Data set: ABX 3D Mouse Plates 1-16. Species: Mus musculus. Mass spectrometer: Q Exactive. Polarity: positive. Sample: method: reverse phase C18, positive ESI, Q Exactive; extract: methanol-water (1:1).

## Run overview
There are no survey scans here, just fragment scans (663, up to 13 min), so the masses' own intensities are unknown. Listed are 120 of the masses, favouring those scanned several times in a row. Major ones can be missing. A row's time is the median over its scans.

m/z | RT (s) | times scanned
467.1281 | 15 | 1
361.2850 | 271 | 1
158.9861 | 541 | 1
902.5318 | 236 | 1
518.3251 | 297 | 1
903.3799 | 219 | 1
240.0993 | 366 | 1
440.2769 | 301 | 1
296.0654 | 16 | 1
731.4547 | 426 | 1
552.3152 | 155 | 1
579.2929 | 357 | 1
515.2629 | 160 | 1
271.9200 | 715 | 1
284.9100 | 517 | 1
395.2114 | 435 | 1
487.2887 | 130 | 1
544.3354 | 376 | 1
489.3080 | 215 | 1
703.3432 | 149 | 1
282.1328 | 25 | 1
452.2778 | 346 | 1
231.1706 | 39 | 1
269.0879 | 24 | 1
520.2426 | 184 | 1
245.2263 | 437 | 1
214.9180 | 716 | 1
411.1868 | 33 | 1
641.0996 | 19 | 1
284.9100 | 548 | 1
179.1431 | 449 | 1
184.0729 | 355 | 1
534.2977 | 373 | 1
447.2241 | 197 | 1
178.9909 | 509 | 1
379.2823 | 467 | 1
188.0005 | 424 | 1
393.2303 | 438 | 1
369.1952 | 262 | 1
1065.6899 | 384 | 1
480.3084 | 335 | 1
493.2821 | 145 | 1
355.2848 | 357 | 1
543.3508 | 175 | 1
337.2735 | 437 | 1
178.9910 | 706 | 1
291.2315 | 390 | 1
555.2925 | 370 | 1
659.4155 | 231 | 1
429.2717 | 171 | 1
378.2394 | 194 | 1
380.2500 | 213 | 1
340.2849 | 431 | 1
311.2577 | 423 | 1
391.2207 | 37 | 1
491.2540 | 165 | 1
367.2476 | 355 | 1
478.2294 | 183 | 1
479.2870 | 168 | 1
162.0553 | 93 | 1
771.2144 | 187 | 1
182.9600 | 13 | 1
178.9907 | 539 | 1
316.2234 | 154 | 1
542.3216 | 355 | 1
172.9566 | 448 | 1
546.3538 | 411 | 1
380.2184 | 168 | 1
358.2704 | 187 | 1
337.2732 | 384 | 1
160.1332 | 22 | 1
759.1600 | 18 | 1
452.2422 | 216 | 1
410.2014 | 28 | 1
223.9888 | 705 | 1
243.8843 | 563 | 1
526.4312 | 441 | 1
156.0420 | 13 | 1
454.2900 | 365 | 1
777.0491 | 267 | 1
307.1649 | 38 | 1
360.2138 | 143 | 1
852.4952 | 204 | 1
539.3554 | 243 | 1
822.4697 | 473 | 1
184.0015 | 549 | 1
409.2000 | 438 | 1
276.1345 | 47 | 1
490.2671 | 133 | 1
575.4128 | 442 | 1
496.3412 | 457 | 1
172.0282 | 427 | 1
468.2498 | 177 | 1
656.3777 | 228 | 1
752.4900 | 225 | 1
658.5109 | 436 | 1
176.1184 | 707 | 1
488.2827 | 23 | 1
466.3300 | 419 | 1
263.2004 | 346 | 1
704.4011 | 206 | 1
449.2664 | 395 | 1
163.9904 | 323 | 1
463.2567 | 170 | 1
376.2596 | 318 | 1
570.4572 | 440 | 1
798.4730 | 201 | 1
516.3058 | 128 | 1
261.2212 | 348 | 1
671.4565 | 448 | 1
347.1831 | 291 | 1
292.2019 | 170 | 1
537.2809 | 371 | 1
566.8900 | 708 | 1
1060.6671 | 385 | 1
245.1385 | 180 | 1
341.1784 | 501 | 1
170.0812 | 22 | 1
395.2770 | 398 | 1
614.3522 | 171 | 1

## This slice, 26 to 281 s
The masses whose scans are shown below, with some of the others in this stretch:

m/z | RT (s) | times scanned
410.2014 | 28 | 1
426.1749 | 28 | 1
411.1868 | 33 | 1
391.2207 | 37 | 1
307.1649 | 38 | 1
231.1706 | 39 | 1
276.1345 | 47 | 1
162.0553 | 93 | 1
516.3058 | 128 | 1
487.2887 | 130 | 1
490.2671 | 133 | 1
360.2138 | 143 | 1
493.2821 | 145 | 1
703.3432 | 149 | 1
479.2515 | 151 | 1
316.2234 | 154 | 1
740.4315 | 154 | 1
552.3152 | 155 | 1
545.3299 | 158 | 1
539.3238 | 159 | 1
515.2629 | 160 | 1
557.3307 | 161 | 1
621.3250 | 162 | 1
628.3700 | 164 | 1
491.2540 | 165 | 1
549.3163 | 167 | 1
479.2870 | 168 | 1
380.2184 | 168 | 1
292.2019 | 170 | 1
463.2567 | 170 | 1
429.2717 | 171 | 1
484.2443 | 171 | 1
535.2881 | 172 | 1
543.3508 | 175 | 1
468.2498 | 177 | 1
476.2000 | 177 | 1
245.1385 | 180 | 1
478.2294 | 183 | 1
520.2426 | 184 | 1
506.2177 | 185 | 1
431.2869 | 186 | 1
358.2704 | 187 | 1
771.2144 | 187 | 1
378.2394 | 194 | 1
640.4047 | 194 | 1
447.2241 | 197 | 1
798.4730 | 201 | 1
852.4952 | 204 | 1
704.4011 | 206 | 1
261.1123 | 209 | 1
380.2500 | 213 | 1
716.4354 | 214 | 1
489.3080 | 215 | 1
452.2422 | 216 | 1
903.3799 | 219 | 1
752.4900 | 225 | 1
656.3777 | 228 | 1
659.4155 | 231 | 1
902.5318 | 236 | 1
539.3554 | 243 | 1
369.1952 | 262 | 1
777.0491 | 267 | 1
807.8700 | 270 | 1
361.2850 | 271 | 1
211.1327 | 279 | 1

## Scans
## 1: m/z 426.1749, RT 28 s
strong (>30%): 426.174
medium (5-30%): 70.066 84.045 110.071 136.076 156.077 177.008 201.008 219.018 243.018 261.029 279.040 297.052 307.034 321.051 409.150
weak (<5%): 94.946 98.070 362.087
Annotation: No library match. No confident formula. Mass differences fit NH3 to 409.150. Low-mass fragments fit 136.076 C8H10NO+, 110.071 C5H8N3+, 84.045 C4H6NO+, 70.066 C4H8N+. Commonly read as 136.076 (tyrosine immonium), 110.071 (histidine immonium), 84.045 (glutamate or glutamine fragment), though other structures fit.

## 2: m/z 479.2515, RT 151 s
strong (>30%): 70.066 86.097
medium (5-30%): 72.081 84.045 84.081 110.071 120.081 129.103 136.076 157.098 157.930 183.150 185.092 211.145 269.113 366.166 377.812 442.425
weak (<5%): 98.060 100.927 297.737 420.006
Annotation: Likely formula C23H34N4O7 ([M+H]+, ion C23H35N4O7+).
Candidates for C23H34N4O7 [M+H]+, with the chance of each:
- CC(C)CC(N)C(=O)N1CCCC1C(=O)NC(CO)C(=O)NC(Cc1ccc(O)cc1)C(=O)O (in silico): 0.14
- CCC(C)C(N)C(=O)N1CCCC1C(=O)NC(CO)C(=O)NC(Cc1ccc(O)cc1)C(=O)O (in silico): 0.04
- none of these: 0.82
Peak assignments:
- 366.166 C17H24N3O6+ (loss of C6H11NO)
- 269.113 C12H17N2O5+
- 211.145 C11H19N2O2+
- 185.092 C8H13N2O3+
- 183.150 C10H19N2O+
- 157.098 C7H13N2O2+
- 136.076 C8H10NO+
- 129.103 C6H13N2O+
- 120.081 C8H10N+
- 110.071 C5H8N3+
- 98.060 C5H8NO+
- 86.097 C5H12N+
- 84.081 C5H10N+
- 84.045 C4H6NO+
- 72.081 C4H10N+
- 70.066 C4H8N+

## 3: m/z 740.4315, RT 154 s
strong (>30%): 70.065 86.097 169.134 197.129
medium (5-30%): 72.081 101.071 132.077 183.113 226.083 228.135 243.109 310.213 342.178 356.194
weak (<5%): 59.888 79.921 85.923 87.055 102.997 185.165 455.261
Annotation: Likely formula C33H57N9O10 ([M+H]+, ion C33H58N9O10+). Class: Polypeptides.
Peak assignments:
- 310.213 C16H28N3O3+
- 228.135 C10H18N3O3+
- 226.083 C9H12N3O4+
- 197.129 C10H17N2O2+
- 183.113 C9H15N2O2+
- 169.134 C9H17N2O+
- 132.077 C4H10N3O2+
- 101.071 C4H9N2O+
- 87.055 C3H7N2O+
- 86.097 C5H12N+
- 72.081 C4H10N+
- 70.065 C4H8N+

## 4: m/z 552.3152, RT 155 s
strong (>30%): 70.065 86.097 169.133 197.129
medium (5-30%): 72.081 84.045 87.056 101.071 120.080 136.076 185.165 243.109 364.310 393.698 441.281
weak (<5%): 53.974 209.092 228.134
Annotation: Ion formula C25H42N7O7+; adduct and structure open.
Peak assignments:
- 441.281 C20H37N6O5+ (loss of C5H5NO2)
- 243.109 C9H15N4O4+
- 228.134 C10H18N3O3+
- 209.092 C10H13N2O3+
- 197.129 C10H17N2O2+
- 185.165 C10H21N2O+
- 169.133 C9H17N2O+
- 136.076 C8H10NO+
- 120.080 C8H10N+
- 101.071 C4H9N2O+
- 87.056 C3H7N2O+
- 86.097 C5H12N+
- 84.045 C4H6NO+
- 72.081 C4H10N+
- 70.065 C4H8N+

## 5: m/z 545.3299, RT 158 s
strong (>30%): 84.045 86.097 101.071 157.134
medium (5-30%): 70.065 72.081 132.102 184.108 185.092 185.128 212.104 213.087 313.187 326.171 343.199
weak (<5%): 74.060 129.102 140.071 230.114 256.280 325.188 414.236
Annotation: Likely formula C24H44N6O8 ([M+H]+, ion C24H45N6O8+).
Peak assignments:
- 343.199 C15H27N4O5+
- 326.171 C15H24N3O5+
- 325.188 C15H25N4O4+
- 230.114 C9H16N3O4+
- 213.087 C9H13N2O4+
- 212.104 C9H14N3O3+
- 185.128 C9H17N2O2+
- 185.092 C8H13N2O3+
- 184.108 C8H14N3O2+
- 157.134 C8H17N2O+
- 140.071 C7H10NO2+
- 132.102 C6H14NO2+
- 129.102 C6H13N2O+
- 101.071 C4H9N2O+
- 86.097 C5H12N+
- 84.045 C4H6NO+
- 74.060 C3H8NO+
- 72.081 C4H10N+
- 70.065 C4H8N+

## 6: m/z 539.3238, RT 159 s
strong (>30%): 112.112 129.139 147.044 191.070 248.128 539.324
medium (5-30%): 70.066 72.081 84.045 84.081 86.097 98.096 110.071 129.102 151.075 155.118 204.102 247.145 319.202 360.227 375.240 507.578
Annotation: Likely formula C30H42N4O5 ([M+H]+, ion C30H43N4O5+).
Peak assignments:
- 539.324 C30H43N4O5+ precursor
- 375.240 C20H31N4O3+ (loss of C10H12O2)
- 360.227 C20H30N3O3+ (loss of C10H13NO2)
- 319.202 C18H27N2O3+
- 248.128 C14H18NO3+
- 247.145 C14H19N2O2+
- 204.102 C12H14NO2+
- 191.070 C11H11O3+
- 155.118 C8H15N2O+
- 151.075 C9H11O2+
- 147.044 C9H7O2+
- 129.139 C7H17N2+
- 129.102 C6H13N2O+
- 112.112 C7H14N+
- 110.071 C5H8N3+
- 98.096 C6H12N+
- 86.097 C5H12N+
- 84.081 C5H10N+
- 84.045 C4H6NO+
- 72.081 C4H10N+
- 70.066 C4H8N+

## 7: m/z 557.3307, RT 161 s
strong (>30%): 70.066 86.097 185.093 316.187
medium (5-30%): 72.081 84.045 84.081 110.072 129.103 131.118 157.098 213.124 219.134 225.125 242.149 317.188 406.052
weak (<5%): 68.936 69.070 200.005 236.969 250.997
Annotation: Likely formula C25H44N6O8 ([M+H]+, ion C25H45N6O8+). Class: Carboxylic acids and derivatives.
Peak assignments:
- 316.187 C14H26N3O5+
- 242.149 C11H20N3O3+
- 219.134 C9H19N2O4+
- 213.124 C10H17N2O3+
- 185.093 C8H13N2O3+
- 157.098 C7H13N2O2+
- 131.118 C6H15N2O+
- 129.103 C6H13N2O+
- 110.072 C5H8N3+
- 86.097 C5H12N+
- 84.081 C5H10N+
- 84.045 C4H6NO+
- 72.081 C4H10N+
- 70.066 C4H8N+
- 69.070 C5H9+

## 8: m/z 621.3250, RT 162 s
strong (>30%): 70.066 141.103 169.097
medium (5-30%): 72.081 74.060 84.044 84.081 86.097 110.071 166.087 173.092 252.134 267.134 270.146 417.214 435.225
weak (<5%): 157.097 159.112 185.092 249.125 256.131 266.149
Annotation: Likely formula C29H44N6O9 ([M+H]+, ion C29H45N6O9+).
Candidates for C29H44N6O9 [M+H]+, with the chance of each:
- CC(NC(=O)C1CCCN1C(=O)C(CO)NC(=O)C(N)C(C)C)C(=O)NC(C(=O)NC(Cc1ccccc1)C(=O)O)C(C)O (in silico): 0.12
- none of these: 0.88
Peak assignments:
- 435.225 C21H31N4O6+ (loss of C8H14N2O3)
- 267.134 C13H19N2O4+
- 252.134 C12H18N3O3+
- 249.125 C13H17N2O3+
- 185.092 C8H13N2O3+
- 173.092 C7H13N2O3+
- 169.097 C8H13N2O2+
- 166.087 C9H12NO2+
- 159.112 C7H15N2O2+
- 157.097 C7H13N2O2+
- 141.103 C7H13N2O+
- 110.071 C5H8N3+
- 86.097 C5H12N+
- 84.081 C5H10N+
- 84.044 C4H6NO+
- 74.060 C3H8NO+
- 72.081 C4H10N+
- 70.066 C4H8N+

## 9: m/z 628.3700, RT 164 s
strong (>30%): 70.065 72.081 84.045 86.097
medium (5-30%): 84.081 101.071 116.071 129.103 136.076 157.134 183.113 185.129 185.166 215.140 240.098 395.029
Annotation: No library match. No confident formula. Low-mass fragments fit 157.134 C8H17N2O+, 136.076 C8H10NO+, 129.103 C6H13N2O+, 116.071 C5H10NO2+, 101.071 C4H9N2O+, 86.097 C5H12N+, 84.081 C5H10N+, 84.045 C4H6NO+, 72.081 C4H10N+, 70.065 C4H8N+. Commonly read as 86.097 (leucine or isoleucine immonium), 84.045 (glutamate or glutamine fragment), 70.065 (proline immonium), though other structures fit.

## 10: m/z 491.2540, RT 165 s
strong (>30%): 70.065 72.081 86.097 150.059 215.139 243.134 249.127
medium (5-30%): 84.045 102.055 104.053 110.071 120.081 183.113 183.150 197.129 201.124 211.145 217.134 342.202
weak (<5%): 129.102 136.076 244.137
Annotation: Likely formula C21H38N4O7S ([M+H]+, ion C21H39N4O7S+).
Candidates for C21H38N4O7S [M+H]+, with the chance of each:
- CSCCC(NC(=O)C(NC(=O)C(CCC(=O)O)NC(=O)C(N)CC(C)C)C(C)C)C(=O)O (in silico): 0.15
- CCC(C)C(N)C(=O)NC(CCC(=O)O)C(=O)NC(C(=O)NC(CCSC)C(=O)O)C(C)C (in silico): 0.03
- none of these: 0.82
Peak assignments:
- 342.202 C16H28N3O5+ (loss of C5H11NO2S)
- 243.134 C11H19N2O4+
- 217.134 C13H17N2O+
- 215.139 C10H19N2O3+
- 211.145 C11H19N2O2+
- 201.124 C9H17N2O3+
- 197.129 C10H17N2O2+
- 183.150 C10H19N2O+
- 183.113 C9H15N2O2+
- 150.059 C5H12NO2S+
- 120.081 C8H10N+
- 110.071 C5H8N3+
- 104.053 C4H10NS+
- 102.055 C4H8NO2+
- 86.097 C5H12N+
- 84.045 C4H6NO+
- 72.081 C4H10N+
- 70.065 C4H8N+

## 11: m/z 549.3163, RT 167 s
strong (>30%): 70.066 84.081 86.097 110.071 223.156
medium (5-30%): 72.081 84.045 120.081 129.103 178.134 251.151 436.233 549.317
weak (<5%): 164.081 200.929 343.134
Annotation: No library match. No confident formula. Low-mass fragments fit 129.103 C6H13N2O+, 120.081 C8H10N+, 110.071 C5H8N3+, 86.097 C5H12N+, 84.081 C5H10N+, 84.045 C4H6NO+, 72.081 C4H10N+, 70.066 C4H8N+. Commonly read as 110.071 (histidine immonium), 86.097 (leucine or isoleucine immonium), 84.081 (lysine or pipecolate immonium), though other structures fit.

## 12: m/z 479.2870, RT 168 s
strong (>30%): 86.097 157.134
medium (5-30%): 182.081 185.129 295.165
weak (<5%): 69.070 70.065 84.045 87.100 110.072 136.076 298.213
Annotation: Likely formula C24H38N4O6 ([M+H]+, ion C24H39N4O6+). Class: Polypeptides.
Candidates for C24H38N4O6 [M+H]+, with the chance of each:
- CCC(C)C(NC(=O)C(C)N)C(=O)NC(C(=O)NC(Cc1ccc(O)cc1)C(=O)O)C(C)CC (in silico): 0.07
- CCC(C)C(NC(=O)C(C)N)C(=O)NC(CC(C)C)C(=O)NC(Cc1ccc(O)cc1)C(=O)O (in silico): 0.03
- none of these: 0.90
Peak assignments:
- 295.165 C15H23N2O4+ (loss of C9H16N2O2)
- 185.129 C9H17N2O2+
- 182.081 C9H12NO3+
- 157.134 C8H17N2O+
- 86.097 C5H12N+

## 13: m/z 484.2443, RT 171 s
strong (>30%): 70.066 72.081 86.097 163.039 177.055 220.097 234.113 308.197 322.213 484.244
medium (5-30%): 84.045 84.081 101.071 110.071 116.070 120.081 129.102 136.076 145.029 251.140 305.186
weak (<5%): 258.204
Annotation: Ion formula C26H34N3O6+; adduct and structure open.
Peak assignments:
- 484.244 C26H34N3O6+ precursor
- 322.213 C17H28N3O3+ (loss of C9H6O3)
- 308.197 C16H26N3O3+ (loss of C10H8O3)
- 305.186 C17H25N2O3+ (loss of C9H9NO3)
- 251.140 C13H19N2O3+
- 234.113 C13H16NO3+
- 220.097 C12H14NO3+
- 177.055 C10H9O3+
- 163.039 C9H7O3+
- 145.029 C9H5O2+
- 136.076 C8H10NO+
- 129.102 C6H13N2O+
- 120.081 C8H10N+
- 116.070 C5H10NO2+
- 110.071 C5H8N3+
- 101.071 C4H9N2O+
- 86.097 C5H12N+
- 84.081 C5H10N+
- 84.045 C4H6NO+
- 72.081 C4H10N+
- 70.066 C4H8N+

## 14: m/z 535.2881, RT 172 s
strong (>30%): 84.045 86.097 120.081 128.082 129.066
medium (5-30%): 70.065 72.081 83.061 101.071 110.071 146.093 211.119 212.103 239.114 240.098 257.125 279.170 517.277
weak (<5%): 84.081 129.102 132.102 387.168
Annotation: Likely formula C25H38N6O7 ([M+H]+, ion C25H39N6O7+). Class: Polypeptides.
Candidates for C25H38N6O7 [M+H]+, with the chance of each:
- CCC(C)C(NC(=O)C(Cc1ccccc1)NC(=O)C(CCC(N)=O)NC(=O)C(N)CCC(N)=O)C(=O)O (in silico): 0.07
- CC(C)CC(NC(=O)C(Cc1ccccc1)NC(=O)C(CCC(N)=O)NC(=O)C(N)CCC(N)=O)C(=O)O (in silico): 0.07
- none of these: 0.86
Peak assignments:
- 517.277 C25H37N6O6+ (loss of H2O)
- 279.170 C15H23N2O3+
- 257.125 C10H17N4O4+
- 240.098 C10H14N3O4+
- 239.114 C10H15N4O3+
- 212.103 C9H14N3O3+
- 211.119 C9H15N4O2+
- 146.093 C5H12N3O2+
- 129.066 C5H9N2O2+
- 128.082 C5H10N3O+
- 120.081 C8H10N+
- 110.071 C5H8N3+
- 101.071 C4H9N2O+
- 86.097 C5H12N+
- 84.045 C4H6NO+
- 83.061 C4H7N2+
- 72.081 C4H10N+
- 70.065 C4H8N+

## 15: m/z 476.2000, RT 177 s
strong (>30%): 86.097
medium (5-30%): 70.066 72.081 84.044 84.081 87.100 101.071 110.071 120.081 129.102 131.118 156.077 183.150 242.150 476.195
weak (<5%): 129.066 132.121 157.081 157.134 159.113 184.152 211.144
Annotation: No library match. Formula candidates: C27H30N3O3S+ 0.11. Low-mass fragments fit 156.077 C6H10N3O2+, 129.102 C6H13N2O+, 120.081 C8H10N+, 110.071 C5H8N3+, 101.071 C4H9N2O+, 86.097 C5H12N+, 84.081 C5H10N+, 84.044 C4H6NO+, 72.081 C4H10N+, 70.066 C4H8N+. Commonly read as 110.071 (histidine immonium), 86.097 (leucine or isoleucine immonium), 70.066 (proline immonium), though other structures fit.

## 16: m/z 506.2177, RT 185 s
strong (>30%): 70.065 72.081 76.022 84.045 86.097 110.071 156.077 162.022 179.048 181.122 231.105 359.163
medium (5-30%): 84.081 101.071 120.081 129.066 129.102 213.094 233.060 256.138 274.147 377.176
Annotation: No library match. Formula candidates: C21H36N3O9S+ 0.10. Mass differences fit C5H7NO3 to 377.176. Low-mass fragments fit 156.077 C6H10N3O2+, 129.066 C5H9N2O2+, 120.081 C8H10N+, 110.071 C5H8N3+, 101.071 C4H9N2O+, 86.097 C5H12N+, 84.081 C5H10N+, 84.045 C4H6NO+, 72.081 C4H10N+, 70.065 C4H8N+. Commonly read as 110.071 (histidine immonium), 86.097 (leucine or isoleucine immonium), 84.045 (glutamate or glutamine fragment), though other structures fit.

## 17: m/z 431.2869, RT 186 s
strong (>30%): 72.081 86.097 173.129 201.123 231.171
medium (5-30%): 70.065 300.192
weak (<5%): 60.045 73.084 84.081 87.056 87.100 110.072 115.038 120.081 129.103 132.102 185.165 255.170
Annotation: Likely formula C20H38N4O6 ([M+H]+, ion C20H39N4O6+).
Peak assignments:
- 300.192 C14H26N3O4+ (loss of C6H13NO2)
- 231.171 C11H23N2O3+
- 201.123 C9H17N2O3+
- 173.129 C8H17N2O2+
- 129.103 C6H13N2O+
- 120.081 C8H10N+
- 86.097 C5H12N+
- 84.081 C5H10N+
- 72.081 C4H10N+
- 70.065 C4H8N+

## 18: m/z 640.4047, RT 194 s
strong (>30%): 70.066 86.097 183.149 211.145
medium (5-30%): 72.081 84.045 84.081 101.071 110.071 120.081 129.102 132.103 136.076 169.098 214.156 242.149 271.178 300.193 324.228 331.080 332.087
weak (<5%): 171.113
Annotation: Ion formula C30H54N7O8+; adduct and structure open.
Peak assignments:
- 332.087 C15H14N3O6+
- 331.080 C13H11N6O5+
- 324.228 C17H30N3O3+
- 271.178 C12H23N4O3+
- 214.156 C10H20N3O2+
- 211.145 C11H19N2O2+
- 183.149 C10H19N2O+
- 171.113 C8H15N2O2+
- 169.098 C8H13N2O2+
- 136.076 C8H10NO+
- 132.103 C6H14NO2+
- 129.102 C6H13N2O+
- 120.081 C8H10N+
- 110.071 C5H8N3+
- 101.071 C4H9N2O+
- 86.097 C5H12N+
- 84.081 C5H10N+
- 84.045 C4H6NO+
- 72.081 C4H10N+
- 70.066 C4H8N+

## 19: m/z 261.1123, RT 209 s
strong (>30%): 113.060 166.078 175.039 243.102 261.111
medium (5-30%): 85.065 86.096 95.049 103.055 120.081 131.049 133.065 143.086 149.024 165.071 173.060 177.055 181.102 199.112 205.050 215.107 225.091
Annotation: The ion is best explained as C15H17O4+.
Peak assignments:
- 261.111 C15H17O4+ precursor
- 243.102 C15H15O3+ (loss of H2O)
- 225.091 C15H13O2+ (loss of 2 H2O)
- 215.107 C14H15O2+ (loss of CH2O2)
- 205.050 C11H9O4+ (loss of C4H8)
- 199.112 C14H15O+ (loss of CH2O3)
- 181.102 C14H13+ (loss of CH4O4)
- 177.055 C10H9O3+ (loss of C5H8O)
- 175.039 C10H7O3+ (loss of C5H10O)
- 173.060 C11H9O2+ (loss of C4H8O2)
- 166.078 C13H10+•
- 165.071 C13H9+
- 149.024 C8H5O3+ (loss of C7H12O)
- 143.086 C11H11+ (loss of C4H6O4)
- 133.065 C9H9O+ (loss of C6H8O3)
- 131.049 C9H7O+ (loss of C6H10O3)
- 113.060 C6H9O2+ (loss of C9H8O2)
- 103.055 C8H7+ (loss of C7H10O4)
- 95.049 C6H7O+ (loss of C9H10O3)
- 85.065 C5H9O+ (loss of C10H8O3)

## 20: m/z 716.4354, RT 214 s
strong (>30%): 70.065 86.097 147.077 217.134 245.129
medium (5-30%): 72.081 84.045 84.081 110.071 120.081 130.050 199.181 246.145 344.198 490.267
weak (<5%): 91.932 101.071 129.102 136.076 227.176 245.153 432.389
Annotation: Likely formula C36H57N7O8 ([M+H]+, ion C36H58N7O8+). Class: Polypeptides.
Peak assignments:
- 490.267 C24H36N5O6+
- 432.389 C22H50N5O3+
- 344.198 C19H26N3O3+
- 246.145 C10H20N3O4+
- 245.153 C16H21O2+
- 245.129 C14H17N2O2+
- 227.176 C12H23N2O2+
- 217.134 C13H17N2O+
- 199.181 C11H23N2O+
- 147.077 C5H11N2O3+
- 136.076 C8H10NO+
- 130.050 C5H8NO3+
- 129.102 C6H13N2O+
- 120.081 C8H10N+
- 110.071 C5H8N3+
- 101.071 C4H9N2O+
- 86.097 C5H12N+
- 84.081 C5H10N+
- 84.045 C4H6NO+
- 72.081 C4H10N+
- 70.065 C4H8N+

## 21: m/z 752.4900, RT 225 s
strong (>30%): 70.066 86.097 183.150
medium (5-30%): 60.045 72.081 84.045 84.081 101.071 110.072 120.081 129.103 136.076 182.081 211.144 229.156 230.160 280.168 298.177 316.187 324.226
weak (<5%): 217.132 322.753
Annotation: Likely formula C37H65N7O9 ([M+H]+, ion C37H66N7O9+). Class: Polypeptides.
Peak assignments:
- 324.226 C12H30N5O5+
- 229.156 C11H21N2O3+
- 211.144 C11H19N2O2+
- 183.150 C10H19N2O+
- 182.081 C9H12NO3+
- 136.076 C8H10NO+
- 129.103 C6H13N2O+
- 120.081 C8H10N+
- 110.072 C5H8N3+
- 101.071 C4H9N2O+
- 86.097 C5H12N+
- 84.081 C5H10N+
- 84.045 C4H6NO+
- 72.081 C4H10N+
- 70.066 C4H8N+
- 60.045 C2H6NO+

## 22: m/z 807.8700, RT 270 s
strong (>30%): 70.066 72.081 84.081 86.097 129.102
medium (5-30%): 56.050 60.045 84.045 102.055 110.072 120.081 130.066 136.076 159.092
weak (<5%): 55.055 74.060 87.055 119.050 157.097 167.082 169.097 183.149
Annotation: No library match. No confident formula. Low-mass fragments fit 159.092 C10H11N2+, 136.076 C8H10NO+, 130.066 C9H8N+, 129.102 C6H13N2O+, 120.081 C8H10N+, 110.072 C5H8N3+, 102.055 C4H8NO2+, 86.097 C5H12N+, 84.081 C5H10N+, 84.045 C4H6NO+, 72.081 C4H10N+, 70.066 C4H8N+, 60.045 C2H6NO+, 56.050 C3H6N+. Commonly read as 136.076 (tyrosine immonium), 120.081 (phenylalanine immonium), 110.072 (histidine immonium), though other structures fit.

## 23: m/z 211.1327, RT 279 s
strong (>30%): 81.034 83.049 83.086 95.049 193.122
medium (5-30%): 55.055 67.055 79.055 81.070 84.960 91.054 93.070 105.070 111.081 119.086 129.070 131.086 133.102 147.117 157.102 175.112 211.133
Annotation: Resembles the [M+H-H2O]+ spectrum of Dodecanedioic acid (O=C(O)CCCCCCCCCCC(=O)O, m/z 213.1485); the precursor differs by -H2. Ion formula C12H19O3+. The link is tentative.
Peak assignments:
- 211.133 C12H19O3+ precursor
- 157.102 C12H13+ (loss of 3 H2O)
- 147.117 C11H15+ (loss of CH2O2 + H2O)
- 133.102 C10H13+ (loss of C2H6O3)
- 131.086 C10H11+
- 129.070 C10H9+
- 119.086 C9H11+ (loss of C3H8O3)
- 111.081 C7H11O+ (loss of C5H8O2)
- 105.070 C8H9+ (loss of C4H10O3)
- 95.049 C6H7O+ (loss of C6H12O2)
- 93.070 C7H9+ (loss of C5H10O3)
- 91.054 C7H7+ (loss of C5H12O3)
- 83.086 C6H11+ (loss of C6H8O3)
- 83.049 C5H7O+ (loss of C7H12O2)
- 81.070 C6H9+ (loss of C6H10O3)
- 81.034 C5H5O+ (loss of C7H14O2)
- 79.055 C6H7+ (loss of C6H12O3)
- 67.055 C5H7+ (loss of C7H12O3)
- 55.055 C4H7+ (loss of C8H12O3)

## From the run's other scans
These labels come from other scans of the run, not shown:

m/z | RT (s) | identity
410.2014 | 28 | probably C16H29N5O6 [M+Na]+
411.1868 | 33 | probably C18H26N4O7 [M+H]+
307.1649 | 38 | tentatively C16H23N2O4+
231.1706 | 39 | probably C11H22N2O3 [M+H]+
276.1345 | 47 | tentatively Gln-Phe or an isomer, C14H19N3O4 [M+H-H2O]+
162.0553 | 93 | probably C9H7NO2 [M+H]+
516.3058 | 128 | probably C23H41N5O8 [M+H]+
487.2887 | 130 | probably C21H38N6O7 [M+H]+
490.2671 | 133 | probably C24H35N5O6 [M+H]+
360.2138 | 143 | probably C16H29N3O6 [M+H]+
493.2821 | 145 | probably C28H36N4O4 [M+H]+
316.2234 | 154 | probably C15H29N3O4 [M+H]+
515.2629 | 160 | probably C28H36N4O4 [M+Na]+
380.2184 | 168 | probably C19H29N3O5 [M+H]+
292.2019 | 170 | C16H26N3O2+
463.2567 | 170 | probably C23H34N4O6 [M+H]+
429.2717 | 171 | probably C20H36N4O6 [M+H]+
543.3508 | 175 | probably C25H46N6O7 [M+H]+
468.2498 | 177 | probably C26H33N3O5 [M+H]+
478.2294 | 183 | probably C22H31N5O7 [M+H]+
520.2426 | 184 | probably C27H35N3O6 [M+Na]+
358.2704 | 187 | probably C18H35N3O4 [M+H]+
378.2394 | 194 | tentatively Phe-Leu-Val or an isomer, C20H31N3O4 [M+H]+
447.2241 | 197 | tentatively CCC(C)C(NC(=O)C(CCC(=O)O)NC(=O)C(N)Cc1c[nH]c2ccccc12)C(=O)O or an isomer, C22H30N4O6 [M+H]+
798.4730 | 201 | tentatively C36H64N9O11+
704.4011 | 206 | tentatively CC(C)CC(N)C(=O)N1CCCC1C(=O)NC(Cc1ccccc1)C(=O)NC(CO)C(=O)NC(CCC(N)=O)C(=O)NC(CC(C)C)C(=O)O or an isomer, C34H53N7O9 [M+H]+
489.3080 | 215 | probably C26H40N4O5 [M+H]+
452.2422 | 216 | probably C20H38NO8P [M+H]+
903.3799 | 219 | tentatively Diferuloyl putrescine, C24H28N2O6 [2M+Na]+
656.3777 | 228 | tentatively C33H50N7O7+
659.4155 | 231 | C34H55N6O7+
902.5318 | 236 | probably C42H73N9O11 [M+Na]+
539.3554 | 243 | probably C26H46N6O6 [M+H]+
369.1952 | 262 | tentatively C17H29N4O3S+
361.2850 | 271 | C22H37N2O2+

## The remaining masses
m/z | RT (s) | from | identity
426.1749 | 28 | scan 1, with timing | probably [M+K]+ of the molecule that gives 410.2014 (C16H29N5O6)
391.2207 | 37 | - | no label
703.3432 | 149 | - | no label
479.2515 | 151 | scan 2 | probably C23H34N4O7 [M+H]+
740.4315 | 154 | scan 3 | probably C33H57N9O10 [M+H]+
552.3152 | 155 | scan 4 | C25H42N7O7+
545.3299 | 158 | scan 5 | probably C24H44N6O8 [M+H]+
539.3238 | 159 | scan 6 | probably C30H42N4O5 [M+H]+
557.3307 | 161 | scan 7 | probably C25H44N6O8 [M+H]+
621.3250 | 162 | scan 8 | probably C29H44N6O9 [M+H]+
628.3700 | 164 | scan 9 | no label
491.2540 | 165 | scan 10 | probably C21H38N4O7S [M+H]+
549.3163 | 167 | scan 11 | no label
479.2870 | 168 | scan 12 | probably C24H38N4O6 [M+H]+
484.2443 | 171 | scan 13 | C26H34N3O6+
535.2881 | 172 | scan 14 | probably C25H38N6O7 [M+H]+
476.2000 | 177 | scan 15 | no label
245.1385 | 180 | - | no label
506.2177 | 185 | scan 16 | no label
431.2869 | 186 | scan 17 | probably C20H38N4O6 [M+H]+
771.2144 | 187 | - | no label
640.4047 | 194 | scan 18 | C30H54N7O8+
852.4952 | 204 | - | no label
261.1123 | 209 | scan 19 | C15H17O4+
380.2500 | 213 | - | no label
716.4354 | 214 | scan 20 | probably C36H57N7O8 [M+H]+
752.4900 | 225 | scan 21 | probably C37H65N7O9 [M+H]+
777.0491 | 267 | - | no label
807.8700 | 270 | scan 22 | no label
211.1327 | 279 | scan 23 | C12H19O3+

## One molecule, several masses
- At 28 s, 2 masses probably come from one molecule, C16H29N5O6: 410.2014 [M+Na]+ and 426.1749 [M+K]+.